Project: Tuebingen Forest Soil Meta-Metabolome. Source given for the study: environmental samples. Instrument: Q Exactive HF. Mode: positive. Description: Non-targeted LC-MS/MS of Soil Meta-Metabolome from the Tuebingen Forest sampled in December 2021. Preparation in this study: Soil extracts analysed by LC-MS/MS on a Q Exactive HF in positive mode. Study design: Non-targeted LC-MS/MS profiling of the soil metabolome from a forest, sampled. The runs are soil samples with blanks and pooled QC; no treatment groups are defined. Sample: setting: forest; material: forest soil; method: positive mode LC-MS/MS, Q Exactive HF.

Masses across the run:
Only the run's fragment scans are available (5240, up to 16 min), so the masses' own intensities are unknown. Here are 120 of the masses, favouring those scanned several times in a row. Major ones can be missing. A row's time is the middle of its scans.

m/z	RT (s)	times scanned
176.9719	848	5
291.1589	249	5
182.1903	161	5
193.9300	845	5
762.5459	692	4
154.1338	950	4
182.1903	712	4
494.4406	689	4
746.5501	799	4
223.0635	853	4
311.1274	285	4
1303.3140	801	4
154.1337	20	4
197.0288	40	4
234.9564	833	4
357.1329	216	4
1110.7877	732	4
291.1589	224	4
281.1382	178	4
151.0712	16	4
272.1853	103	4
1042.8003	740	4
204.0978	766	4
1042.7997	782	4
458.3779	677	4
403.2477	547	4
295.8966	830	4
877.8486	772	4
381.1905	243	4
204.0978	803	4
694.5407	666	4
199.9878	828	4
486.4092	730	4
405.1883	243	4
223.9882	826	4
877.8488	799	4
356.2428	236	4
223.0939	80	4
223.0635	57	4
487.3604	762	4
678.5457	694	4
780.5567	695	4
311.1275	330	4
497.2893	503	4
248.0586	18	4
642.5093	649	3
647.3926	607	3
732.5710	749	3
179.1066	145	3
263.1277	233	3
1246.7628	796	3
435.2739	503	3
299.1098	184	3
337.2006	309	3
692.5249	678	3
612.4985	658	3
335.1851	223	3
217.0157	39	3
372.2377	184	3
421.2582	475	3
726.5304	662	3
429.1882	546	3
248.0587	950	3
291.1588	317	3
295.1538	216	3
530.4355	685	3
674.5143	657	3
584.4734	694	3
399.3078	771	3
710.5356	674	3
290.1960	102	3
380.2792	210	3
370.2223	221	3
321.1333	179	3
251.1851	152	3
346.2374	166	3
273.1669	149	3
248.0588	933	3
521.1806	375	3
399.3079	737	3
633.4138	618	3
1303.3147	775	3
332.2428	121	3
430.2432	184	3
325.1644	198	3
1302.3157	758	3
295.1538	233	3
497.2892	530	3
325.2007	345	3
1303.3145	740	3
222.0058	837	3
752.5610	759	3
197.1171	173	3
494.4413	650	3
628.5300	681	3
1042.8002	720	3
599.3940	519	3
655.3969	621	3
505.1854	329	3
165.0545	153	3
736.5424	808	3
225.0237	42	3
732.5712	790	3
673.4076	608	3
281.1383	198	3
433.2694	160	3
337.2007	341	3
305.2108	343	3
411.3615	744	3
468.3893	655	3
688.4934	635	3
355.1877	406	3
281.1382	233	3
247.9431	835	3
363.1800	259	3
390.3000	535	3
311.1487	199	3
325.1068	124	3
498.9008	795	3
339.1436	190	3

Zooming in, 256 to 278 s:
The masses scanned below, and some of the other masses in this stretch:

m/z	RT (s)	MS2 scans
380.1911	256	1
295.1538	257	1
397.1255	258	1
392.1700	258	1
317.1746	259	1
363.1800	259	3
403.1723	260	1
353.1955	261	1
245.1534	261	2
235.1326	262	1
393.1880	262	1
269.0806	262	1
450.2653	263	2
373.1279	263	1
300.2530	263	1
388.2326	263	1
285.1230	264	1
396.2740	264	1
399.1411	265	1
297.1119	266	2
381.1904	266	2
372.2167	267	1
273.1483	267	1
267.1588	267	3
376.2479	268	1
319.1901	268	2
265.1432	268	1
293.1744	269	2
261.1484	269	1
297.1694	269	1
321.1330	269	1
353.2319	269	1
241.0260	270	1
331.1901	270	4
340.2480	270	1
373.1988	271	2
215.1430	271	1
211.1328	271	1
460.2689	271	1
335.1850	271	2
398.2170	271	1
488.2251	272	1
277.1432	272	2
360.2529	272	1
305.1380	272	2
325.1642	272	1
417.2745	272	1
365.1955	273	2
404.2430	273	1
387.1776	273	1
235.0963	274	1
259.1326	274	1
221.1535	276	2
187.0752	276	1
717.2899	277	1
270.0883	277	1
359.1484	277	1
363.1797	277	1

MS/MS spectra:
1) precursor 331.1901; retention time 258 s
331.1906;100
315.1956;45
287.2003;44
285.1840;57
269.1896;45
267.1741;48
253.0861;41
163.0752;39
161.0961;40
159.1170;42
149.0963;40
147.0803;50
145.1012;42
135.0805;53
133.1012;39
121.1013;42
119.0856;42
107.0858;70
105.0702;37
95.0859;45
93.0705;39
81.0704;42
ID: Ion formula C20H27O4+; adduct and structure open. Estimated probability 0.99.
Fragment ions:
81.0704 C6H9+
93.0705 C7H9+
95.0859 C7H11+
105.0702 C8H9+
107.0858 C8H11+
119.0856 C9H11+
135.0805 C9H11O+
161.0961 C11H13O+
163.0752 C10H11O2+
267.1741 C19H23O+
269.1896 C19H25O+
287.2003 C19H27O2+
331.1906 C20H27O4+ (precursor)

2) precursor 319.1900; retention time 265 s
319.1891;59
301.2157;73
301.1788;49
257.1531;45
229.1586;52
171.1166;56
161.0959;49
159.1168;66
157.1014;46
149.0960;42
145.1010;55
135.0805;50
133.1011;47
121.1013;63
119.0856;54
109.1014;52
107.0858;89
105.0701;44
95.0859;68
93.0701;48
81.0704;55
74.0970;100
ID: Ion formula C19H27O4+; adduct and structure open. Estimated probability 1.00.
Fragment ions:
81.0704 C6H9+
93.0701 C7H9+
95.0859 C7H11+
105.0701 C8H9+
107.0858 C8H11+
109.1014 C8H13+
119.0856 C9H11+
135.0805 C9H11O+
161.0959 C11H13O+
229.1586 C16H21O+
257.1531 C17H21O2+
319.1891 C19H27O4+ (precursor)

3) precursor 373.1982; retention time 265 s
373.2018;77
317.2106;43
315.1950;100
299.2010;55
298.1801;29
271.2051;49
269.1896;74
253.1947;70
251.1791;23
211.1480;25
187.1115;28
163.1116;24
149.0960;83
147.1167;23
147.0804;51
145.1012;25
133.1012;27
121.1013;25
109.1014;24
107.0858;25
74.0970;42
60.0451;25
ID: Fragments with one fitting formula: 163.1116 C11H15O+, 109.1014 C8H13+, 107.0858 C8H11+, 74.0970 C4H12N+. No formula scored well. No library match.

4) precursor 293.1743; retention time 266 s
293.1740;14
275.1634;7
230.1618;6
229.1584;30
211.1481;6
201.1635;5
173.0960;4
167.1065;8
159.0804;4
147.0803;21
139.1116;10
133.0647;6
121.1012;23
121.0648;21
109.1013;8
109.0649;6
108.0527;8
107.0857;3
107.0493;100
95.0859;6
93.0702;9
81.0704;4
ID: Ion C17H25O4+, likely [M+H]+ of C17H24O4; structure open. Estimated probability 0.96.
Fragment ions:
81.0704 C6H9+
93.0702 C7H9+
95.0859 C7H11+
107.0493 C7H7O+
109.0649 C7H9O+
109.1013 C8H13+
121.0648 C8H9O+
133.0647 C9H9O+
139.1116 C9H15O+
159.0804 C11H11O+
167.1065 C10H15O2+
173.0960 C12H13O+
201.1635 C15H21+
211.1481 C16H19+
229.1584 C16H21O+
293.1740 C17H25O4+ (precursor)
Possible structures for C17H24O4 [M+H]+ (probability):
CC1(C(=O)O)CCCC2(C)C1CCC1=CC(=O)CCC12O 0.33
Aquilarabietic acid K, CC1(C(=O)O)CCCC2(C)C3CCC(=O)CC3C(=O)CC12 0.03
other 0.64

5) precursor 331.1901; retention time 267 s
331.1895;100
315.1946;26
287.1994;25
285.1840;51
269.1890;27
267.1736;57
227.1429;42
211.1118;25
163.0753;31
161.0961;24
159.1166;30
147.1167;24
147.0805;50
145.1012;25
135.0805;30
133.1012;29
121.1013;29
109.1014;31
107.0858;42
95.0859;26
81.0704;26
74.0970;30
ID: Ion formula C20H27O4+; adduct and structure open. Estimated probability 1.00.
Fragment ions:
81.0704 C6H9+
95.0859 C7H11+
107.0858 C8H11+
109.1014 C8H13+
135.0805 C9H11O+
161.0961 C11H13O+
163.0753 C10H11O2+
211.1118 C15H15O+
227.1429 C16H19O+
267.1736 C19H23O+
331.1895 C20H27O4+ (precursor)

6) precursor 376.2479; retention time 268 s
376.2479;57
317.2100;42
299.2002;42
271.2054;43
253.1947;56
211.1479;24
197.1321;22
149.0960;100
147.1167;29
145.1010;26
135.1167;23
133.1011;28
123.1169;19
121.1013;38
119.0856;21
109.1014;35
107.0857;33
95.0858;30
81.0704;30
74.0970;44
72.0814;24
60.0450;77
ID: Ion formula C22H34NO4+; adduct and structure open. Estimated probability 0.99. Class: Prenol lipids.
Fragment ions:
60.0450 C2H6NO+
72.0814 C4H10N+
74.0970 C4H12N+
81.0704 C6H9+
95.0858 C7H11+
107.0857 C8H11+
109.1014 C8H13+
119.0856 C9H11+
123.1169 C9H15+
197.1321 C15H17+
211.1479 C16H19+
253.1947 C19H25+
271.2054 C19H27O+
299.2002 C20H27O2+
376.2479 C22H34NO4+ (precursor)

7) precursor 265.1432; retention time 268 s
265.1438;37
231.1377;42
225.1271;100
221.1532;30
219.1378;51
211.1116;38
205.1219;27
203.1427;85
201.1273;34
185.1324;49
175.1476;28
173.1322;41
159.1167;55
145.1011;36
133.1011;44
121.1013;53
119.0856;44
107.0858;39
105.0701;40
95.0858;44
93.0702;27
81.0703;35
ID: Ion formula C15H21O4+; adduct and structure open. Estimated probability 1.00.
Fragment ions:
81.0703 C6H9+
93.0702 C7H9+
95.0858 C7H11+
105.0701 C8H9+
107.0858 C8H11+
119.0856 C9H11+
175.1476 C13H19+
185.1324 C14H17+
201.1273 C14H17O+
203.1427 C14H19O+
205.1219 C13H17O2+
211.1116 C15H15O+
219.1378 C14H19O2+
221.1532 C14H21O2+
265.1438 C15H21O4+ (precursor)

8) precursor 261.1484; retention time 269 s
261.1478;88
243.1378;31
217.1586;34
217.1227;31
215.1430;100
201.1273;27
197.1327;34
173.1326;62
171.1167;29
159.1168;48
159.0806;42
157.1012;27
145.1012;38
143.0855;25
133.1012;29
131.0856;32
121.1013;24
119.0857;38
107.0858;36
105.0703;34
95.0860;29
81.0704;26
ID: Ion formula C16H21O3+; adduct and structure open. Estimated probability 1.00.
Fragment ions:
81.0704 C6H9+
95.0860 C7H11+
105.0703 C8H9+
107.0858 C8H11+
119.0857 C9H11+
143.0855 C11H11+
159.0806 C11H11O+
197.1327 C15H17+
201.1273 C14H17O+
215.1430 C15H19O+
217.1227 C14H17O2+
217.1586 C15H21O+
243.1378 C16H19O2+
261.1478 C16H21O3+ (precursor)

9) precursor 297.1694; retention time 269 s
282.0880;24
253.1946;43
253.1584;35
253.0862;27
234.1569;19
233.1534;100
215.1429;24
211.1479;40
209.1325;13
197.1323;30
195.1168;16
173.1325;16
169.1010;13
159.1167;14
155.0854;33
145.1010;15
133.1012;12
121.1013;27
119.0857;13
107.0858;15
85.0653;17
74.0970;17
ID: Ion C16H25O5+, likely [M+H]+ of C16H24O5; structure open. Estimated probability 0.92.
Fragment ions:
85.0653 C5H9O+
107.0858 C8H11+
119.0857 C9H11+
155.0854 C12H11+
169.1010 C13H13+
195.1168 C15H15+
197.1323 C15H17+
215.1429 C15H19O+
233.1534 C15H21O2+

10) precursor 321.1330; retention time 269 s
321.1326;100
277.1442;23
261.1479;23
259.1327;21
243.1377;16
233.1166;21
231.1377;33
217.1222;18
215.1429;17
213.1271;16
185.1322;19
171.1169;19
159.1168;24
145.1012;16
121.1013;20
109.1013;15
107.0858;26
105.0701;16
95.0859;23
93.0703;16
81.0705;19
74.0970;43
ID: Best ion formula, uncertain: C17H21O6+. Estimated probability 0.65.
Fragment ions:
81.0705 C6H9+
93.0703 C7H9+
95.0859 C7H11+
105.0701 C8H9+
107.0858 C8H11+
109.1013 C8H13+
185.1322 C14H17+
213.1271 C15H17O+
215.1429 C15H19O+
217.1222 C14H17O2+
231.1377 C15H19O2+
233.1166 C14H17O3+
243.1377 C16H19O2+
259.1327 C16H19O3+
277.1442 C16H21O4+
321.1326 C17H21O6+ (precursor)

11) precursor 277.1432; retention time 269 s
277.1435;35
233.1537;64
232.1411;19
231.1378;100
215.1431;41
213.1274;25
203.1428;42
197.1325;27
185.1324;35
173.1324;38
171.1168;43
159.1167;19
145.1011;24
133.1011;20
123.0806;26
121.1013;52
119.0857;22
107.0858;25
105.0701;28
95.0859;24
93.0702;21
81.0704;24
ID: Ion formula C16H21O4+; adduct and structure open. Estimated probability 0.99.
Fragment ions:
81.0704 C6H9+
93.0702 C7H9+
95.0859 C7H11+
105.0701 C8H9+
107.0858 C8H11+
119.0857 C9H11+
123.0806 C8H11O+
185.1324 C14H17+
197.1325 C15H17+
203.1428 C14H19O+
213.1274 C15H17O+
215.1431 C15H19O+
231.1378 C15H19O2+
233.1537 C15H21O2+
277.1435 C16H21O4+ (precursor)

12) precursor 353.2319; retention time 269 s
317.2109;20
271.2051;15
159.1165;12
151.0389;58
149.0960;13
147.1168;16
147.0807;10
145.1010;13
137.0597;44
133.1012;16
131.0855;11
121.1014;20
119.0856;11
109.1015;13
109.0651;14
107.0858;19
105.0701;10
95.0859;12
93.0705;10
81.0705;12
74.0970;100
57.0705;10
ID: Ion C20H33O5+, likely [M+H]+ of C20H32O5; structure open. Estimated probability 0.91.
Fragment ions:
57.0705 C4H9+
81.0705 C6H9+
93.0705 C7H9+
95.0859 C7H11+
105.0701 C8H9+
107.0858 C8H11+
109.0651 C7H9O+
109.1015 C8H13+
119.0856 C9H11+
137.0597 C8H9O2+
151.0389 C8H7O3+
271.2051 C19H27O+
317.2109 C20H29O3+

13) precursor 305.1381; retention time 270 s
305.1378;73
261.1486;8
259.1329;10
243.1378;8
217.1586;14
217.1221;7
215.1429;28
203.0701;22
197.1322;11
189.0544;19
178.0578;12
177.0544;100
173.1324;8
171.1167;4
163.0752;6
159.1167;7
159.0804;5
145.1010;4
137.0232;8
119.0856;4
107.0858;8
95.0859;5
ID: Ion C17H21O5+, likely [M+H]+ of C17H20O5; structure open. Estimated probability 0.88.
Fragment ions:
95.0859 C7H11+
107.0858 C8H11+
119.0856 C9H11+
137.0232 C7H5O3+
159.0804 C11H11O+
163.0752 C10H11O2+
177.0544 C10H9O3+
189.0544 C11H9O3+
197.1322 C15H17+
203.0701 C12H11O3+
215.1429 C15H19O+
217.1221 C14H17O2+
217.1586 C15H21O+
243.1378 C16H19O2+
259.1329 C16H19O3+
261.1486 C16H21O3+
305.1378 C17H21O5+ (precursor)
Possible structures for C17H20O5 [M+H]+ (probability):
CC1(C(=O)O)CCCC2(C)c3ccc(O)c(O)c3C(=O)CC12 (in silico) 0.07
CC1(C(=O)O)CCCC2(C)c3cc(O)c(O)cc3C(=O)CC12 (in silico) 0.05
other 0.88

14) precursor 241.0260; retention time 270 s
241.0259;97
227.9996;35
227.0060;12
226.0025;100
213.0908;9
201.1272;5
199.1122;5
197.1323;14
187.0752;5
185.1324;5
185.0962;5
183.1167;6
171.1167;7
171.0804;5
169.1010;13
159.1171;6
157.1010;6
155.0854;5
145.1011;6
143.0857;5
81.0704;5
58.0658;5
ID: Fragments with one fitting formula: 81.0704 C6H9+. No formula scored well. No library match.

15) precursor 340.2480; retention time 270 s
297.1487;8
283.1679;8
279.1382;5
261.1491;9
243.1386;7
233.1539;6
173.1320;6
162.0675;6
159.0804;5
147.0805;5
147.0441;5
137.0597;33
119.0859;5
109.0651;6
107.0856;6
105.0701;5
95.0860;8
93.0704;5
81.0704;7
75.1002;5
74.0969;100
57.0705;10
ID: Ion formula C19H34NO4+; adduct and structure open. Estimated probability 0.93.
Fragment ions:
57.0705 C4H9+
74.0969 C4H12N+
81.0704 C6H9+
93.0704 C7H9+
95.0860 C7H11+
105.0701 C8H9+
107.0856 C8H11+
109.0651 C7H9O+
119.0859 C9H11+
137.0597 C8H9O2+
147.0441 C9H7O2+
159.0804 C11H11O+

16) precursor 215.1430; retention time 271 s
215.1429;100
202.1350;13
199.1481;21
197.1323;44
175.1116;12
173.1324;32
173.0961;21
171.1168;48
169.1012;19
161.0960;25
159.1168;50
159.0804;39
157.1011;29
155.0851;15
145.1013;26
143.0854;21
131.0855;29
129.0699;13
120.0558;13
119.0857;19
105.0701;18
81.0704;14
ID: Ion formula C15H19O+; adduct and structure open. Estimated probability 1.00.
Fragment ions:
81.0704 C6H9+
105.0701 C8H9+
119.0857 C9H11+
129.0699 C10H9+
143.0854 C11H11+
155.0851 C12H11+
159.0804 C11H11O+
161.0960 C11H13O+
169.1012 C13H13+
173.0961 C12H13O+
175.1116 C12H15O+
197.1323 C15H17+
202.1350 C14H18O+•
215.1429 C15H19O+ (precursor)

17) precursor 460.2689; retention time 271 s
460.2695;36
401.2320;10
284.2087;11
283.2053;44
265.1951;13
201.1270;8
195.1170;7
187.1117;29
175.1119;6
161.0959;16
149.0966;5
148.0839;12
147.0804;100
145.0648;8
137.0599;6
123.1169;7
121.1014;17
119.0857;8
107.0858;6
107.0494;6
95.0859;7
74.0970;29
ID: Best ion formula, uncertain: C26H38NO6+. Estimated probability 0.82.
Fragment ions:
74.0970 C4H12N+
95.0859 C7H11+
107.0494 C7H7O+
107.0858 C8H11+
119.0857 C9H11+
123.1169 C9H15+
137.0599 C8H9O2+
145.0648 C10H9O+
161.0959 C11H13O+
175.1119 C12H15O+
187.1117 C13H15O+
195.1170 C15H15+
201.1270 C14H17O+
265.1951 C20H25+
283.2053 C20H27O+
401.2320 C24H33O5+
460.2695 C26H38NO6+ (precursor)

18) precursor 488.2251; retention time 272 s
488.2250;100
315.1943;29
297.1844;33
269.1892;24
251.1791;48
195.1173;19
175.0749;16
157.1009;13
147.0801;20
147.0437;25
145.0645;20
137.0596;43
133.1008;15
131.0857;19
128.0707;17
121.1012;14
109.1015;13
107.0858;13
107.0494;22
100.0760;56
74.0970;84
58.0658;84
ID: Fragments with one fitting formula: 145.0645 C10H9O+, 128.0707 C6H10NO2+, 109.1015 C8H13+, 107.0858 C8H11+, 107.0494 C7H7O+, 100.0760 C5H10NO+, 74.0970 C4H12N+. No formula scored well. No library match.

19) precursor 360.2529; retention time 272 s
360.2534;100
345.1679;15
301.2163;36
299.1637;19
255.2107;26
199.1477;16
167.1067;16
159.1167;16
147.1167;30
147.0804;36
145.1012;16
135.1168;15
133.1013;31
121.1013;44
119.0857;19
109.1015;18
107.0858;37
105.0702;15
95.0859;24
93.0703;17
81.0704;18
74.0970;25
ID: Ion C22H34NO3+, likely [M+H]+ of C22H33NO3; structure open. Estimated probability 0.81. Class: Prenol lipids.
Fragment ions:
74.0970 C4H12N+
81.0704 C6H9+
93.0703 C7H9+
95.0859 C7H11+
105.0702 C8H9+
107.0858 C8H11+
109.1015 C8H13+
119.0857 C9H11+
167.1067 C10H15O2+
199.1477 C15H19+
255.2107 C19H27+
301.2163 C20H29O2+
360.2534 C22H34NO3+ (precursor)

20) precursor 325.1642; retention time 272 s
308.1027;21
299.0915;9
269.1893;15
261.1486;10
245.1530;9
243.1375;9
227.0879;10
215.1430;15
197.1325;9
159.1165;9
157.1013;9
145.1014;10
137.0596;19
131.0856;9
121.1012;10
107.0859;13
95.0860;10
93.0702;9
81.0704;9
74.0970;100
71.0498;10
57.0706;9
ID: Best ion formula, uncertain: C17H25O6+. Some main peaks are unassigned, so the spectrum may be mixed.

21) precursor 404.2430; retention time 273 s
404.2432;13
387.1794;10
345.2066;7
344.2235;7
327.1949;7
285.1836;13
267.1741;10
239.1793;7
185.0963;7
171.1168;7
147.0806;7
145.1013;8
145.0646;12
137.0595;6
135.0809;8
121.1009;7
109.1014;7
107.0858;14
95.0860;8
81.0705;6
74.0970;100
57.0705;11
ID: Best ion formula, uncertain: C23H34NO5+. Estimated probability 0.61.
Fragment ions:
57.0705 C4H9+
74.0970 C4H12N+
81.0705 C6H9+
95.0860 C7H11+
107.0858 C8H11+
109.1014 C8H13+
135.0809 C9H11O+
137.0595 C8H9O2+
145.0646 C10H9O+
185.0963 C13H13O+
239.1793 C18H23+
267.1741 C19H23O+
327.1949 C21H27O3+
345.2066 C21H29O4+
404.2432 C23H34NO5+ (precursor)

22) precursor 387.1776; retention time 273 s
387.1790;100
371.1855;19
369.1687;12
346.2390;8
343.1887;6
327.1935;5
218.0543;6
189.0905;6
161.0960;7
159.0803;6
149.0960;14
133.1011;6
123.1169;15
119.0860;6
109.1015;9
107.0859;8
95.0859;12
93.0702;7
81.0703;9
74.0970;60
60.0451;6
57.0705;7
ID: Best ion formula, uncertain: C20H28NaO6+. Estimated probability 0.63.
Fragment ions:
57.0705 C4H9+
81.0703 C6H9+
93.0702 C7H9+
95.0859 C7H11+
107.0859 C8H11+
109.1015 C8H13+
119.0860 C9H11+
123.1169 C9H15+
159.0803 C11H11O+
161.0960 C11H13O+
189.0905 C12H13O2+
343.1887 C19H28NaO4+
369.1687 C20H26NaO5+
387.1790 C20H28NaO6+ (precursor)

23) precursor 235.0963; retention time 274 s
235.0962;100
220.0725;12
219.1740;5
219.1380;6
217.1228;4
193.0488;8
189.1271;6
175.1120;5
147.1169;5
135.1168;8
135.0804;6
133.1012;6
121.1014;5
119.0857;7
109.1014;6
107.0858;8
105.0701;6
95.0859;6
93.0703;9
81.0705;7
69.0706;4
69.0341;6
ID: Ion C13H15O4+, likely [M+H]+ of C13H14O4; structure open. Estimated probability 0.83.
Fragment ions:
69.0341 C4H5O+
69.0706 C5H9+
81.0705 C6H9+
93.0703 C7H9+
95.0859 C7H11+
105.0701 C8H9+
107.0858 C8H11+
119.0857 C9H11+
135.0804 C9H11O+
193.0488 C10H9O4+
220.0725 C12H12O4+•
235.0962 C13H15O4+ (precursor)

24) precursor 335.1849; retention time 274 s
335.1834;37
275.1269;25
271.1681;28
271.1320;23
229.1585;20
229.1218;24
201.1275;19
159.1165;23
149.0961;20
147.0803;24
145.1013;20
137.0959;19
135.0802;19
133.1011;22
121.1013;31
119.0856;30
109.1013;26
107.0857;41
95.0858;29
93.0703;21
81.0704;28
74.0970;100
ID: Ion formula C19H27O5+; adduct and structure open. Estimated probability 1.00.
Fragment ions:
81.0704 C6H9+
93.0703 C7H9+
95.0858 C7H11+
107.0857 C8H11+
109.1013 C8H13+
119.0856 C9H11+
135.0802 C9H11O+
137.0959 C9H13O+
201.1275 C14H17O+
229.1218 C15H17O2+
229.1585 C16H21O+
335.1834 C19H27O5+ (precursor)

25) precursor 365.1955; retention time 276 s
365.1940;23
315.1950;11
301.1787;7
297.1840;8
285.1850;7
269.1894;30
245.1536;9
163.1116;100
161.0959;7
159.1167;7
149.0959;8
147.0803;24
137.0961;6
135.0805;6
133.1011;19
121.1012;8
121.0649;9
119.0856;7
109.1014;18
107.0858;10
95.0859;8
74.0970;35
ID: Ion C20H29O6+, likely [M+H]+ of C20H28O6; structure open. Estimated probability 0.85.
Fragment ions:
95.0859 C7H11+
107.0858 C8H11+
109.1014 C8H13+
119.0856 C9H11+
121.0649 C8H9O+
135.0805 C9H11O+
137.0961 C9H13O+
161.0959 C11H13O+
163.1116 C11H15O+
245.1536 C16H21O2+
269.1894 C19H25O+
285.1850 C19H25O2+
365.1940 C20H29O6+ (precursor)

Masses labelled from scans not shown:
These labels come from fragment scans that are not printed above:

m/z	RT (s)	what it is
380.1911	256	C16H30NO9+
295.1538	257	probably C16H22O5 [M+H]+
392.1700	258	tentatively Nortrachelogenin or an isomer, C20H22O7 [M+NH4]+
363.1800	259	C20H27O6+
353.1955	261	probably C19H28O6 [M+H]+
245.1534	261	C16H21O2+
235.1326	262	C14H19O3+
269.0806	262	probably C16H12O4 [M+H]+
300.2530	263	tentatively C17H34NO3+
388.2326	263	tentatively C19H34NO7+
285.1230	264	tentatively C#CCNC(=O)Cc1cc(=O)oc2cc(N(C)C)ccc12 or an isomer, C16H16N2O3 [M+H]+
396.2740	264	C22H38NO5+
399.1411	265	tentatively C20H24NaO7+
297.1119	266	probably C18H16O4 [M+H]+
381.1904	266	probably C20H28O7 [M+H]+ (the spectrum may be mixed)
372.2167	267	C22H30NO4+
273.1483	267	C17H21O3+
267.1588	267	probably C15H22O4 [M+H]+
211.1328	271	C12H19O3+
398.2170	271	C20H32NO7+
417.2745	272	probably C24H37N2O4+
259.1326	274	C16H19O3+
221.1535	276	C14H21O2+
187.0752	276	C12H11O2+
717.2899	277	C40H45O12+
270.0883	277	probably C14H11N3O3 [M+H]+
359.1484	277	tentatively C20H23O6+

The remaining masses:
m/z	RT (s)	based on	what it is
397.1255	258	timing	probably [M+Na]+ of the molecule that gives 392.1700 (tentatively Nortrachelogenin or an isomer)
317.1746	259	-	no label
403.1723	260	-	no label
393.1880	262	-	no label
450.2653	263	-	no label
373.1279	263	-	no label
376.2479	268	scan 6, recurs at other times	C22H34NO4+ (perhaps background, or a peak's tail)
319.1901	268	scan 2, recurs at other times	C19H27O4+ (perhaps background, or a peak's tail)
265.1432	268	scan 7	C15H21O4+
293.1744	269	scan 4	probably C17H24O4 [M+H]+
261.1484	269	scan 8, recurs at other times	C16H21O3+ (perhaps background, or a peak's tail)
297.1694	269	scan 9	probably C16H24O5 [M+H]+
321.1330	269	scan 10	tentatively C17H21O6+
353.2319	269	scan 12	probably C20H32O5 [M+H]+
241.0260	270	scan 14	no label
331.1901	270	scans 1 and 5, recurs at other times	C20H27O4+ (perhaps background, or a peak's tail)
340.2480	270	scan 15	C19H34NO4+
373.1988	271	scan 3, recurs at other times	no label (perhaps background, or a peak's tail)
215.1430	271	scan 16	C15H19O+
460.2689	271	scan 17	tentatively C26H38NO6+
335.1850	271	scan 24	C19H27O5+
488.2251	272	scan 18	no label
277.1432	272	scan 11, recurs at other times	C16H21O4+ (perhaps background, or a peak's tail)
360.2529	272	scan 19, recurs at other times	probably C22H33NO3 [M+H]+ (perhaps background, or a peak's tail)
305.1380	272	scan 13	probably C17H20O5 [M+H]+
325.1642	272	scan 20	tentatively C17H25O6+ (the spectrum may be mixed)
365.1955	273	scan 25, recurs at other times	probably C20H28O6 [M+H]+ (perhaps background, or a peak's tail)
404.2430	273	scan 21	tentatively C23H34NO5+
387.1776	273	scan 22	tentatively C20H28NaO6+
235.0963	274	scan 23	probably C13H14O4 [M+H]+
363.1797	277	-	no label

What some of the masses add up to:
- At 258 s, 2 masses probably come from one molecule, tentatively Nortrachelogenin or an isomer (C20H22O7): 392.1700 [M+NH4]+ and 397.1255 [M+Na]+.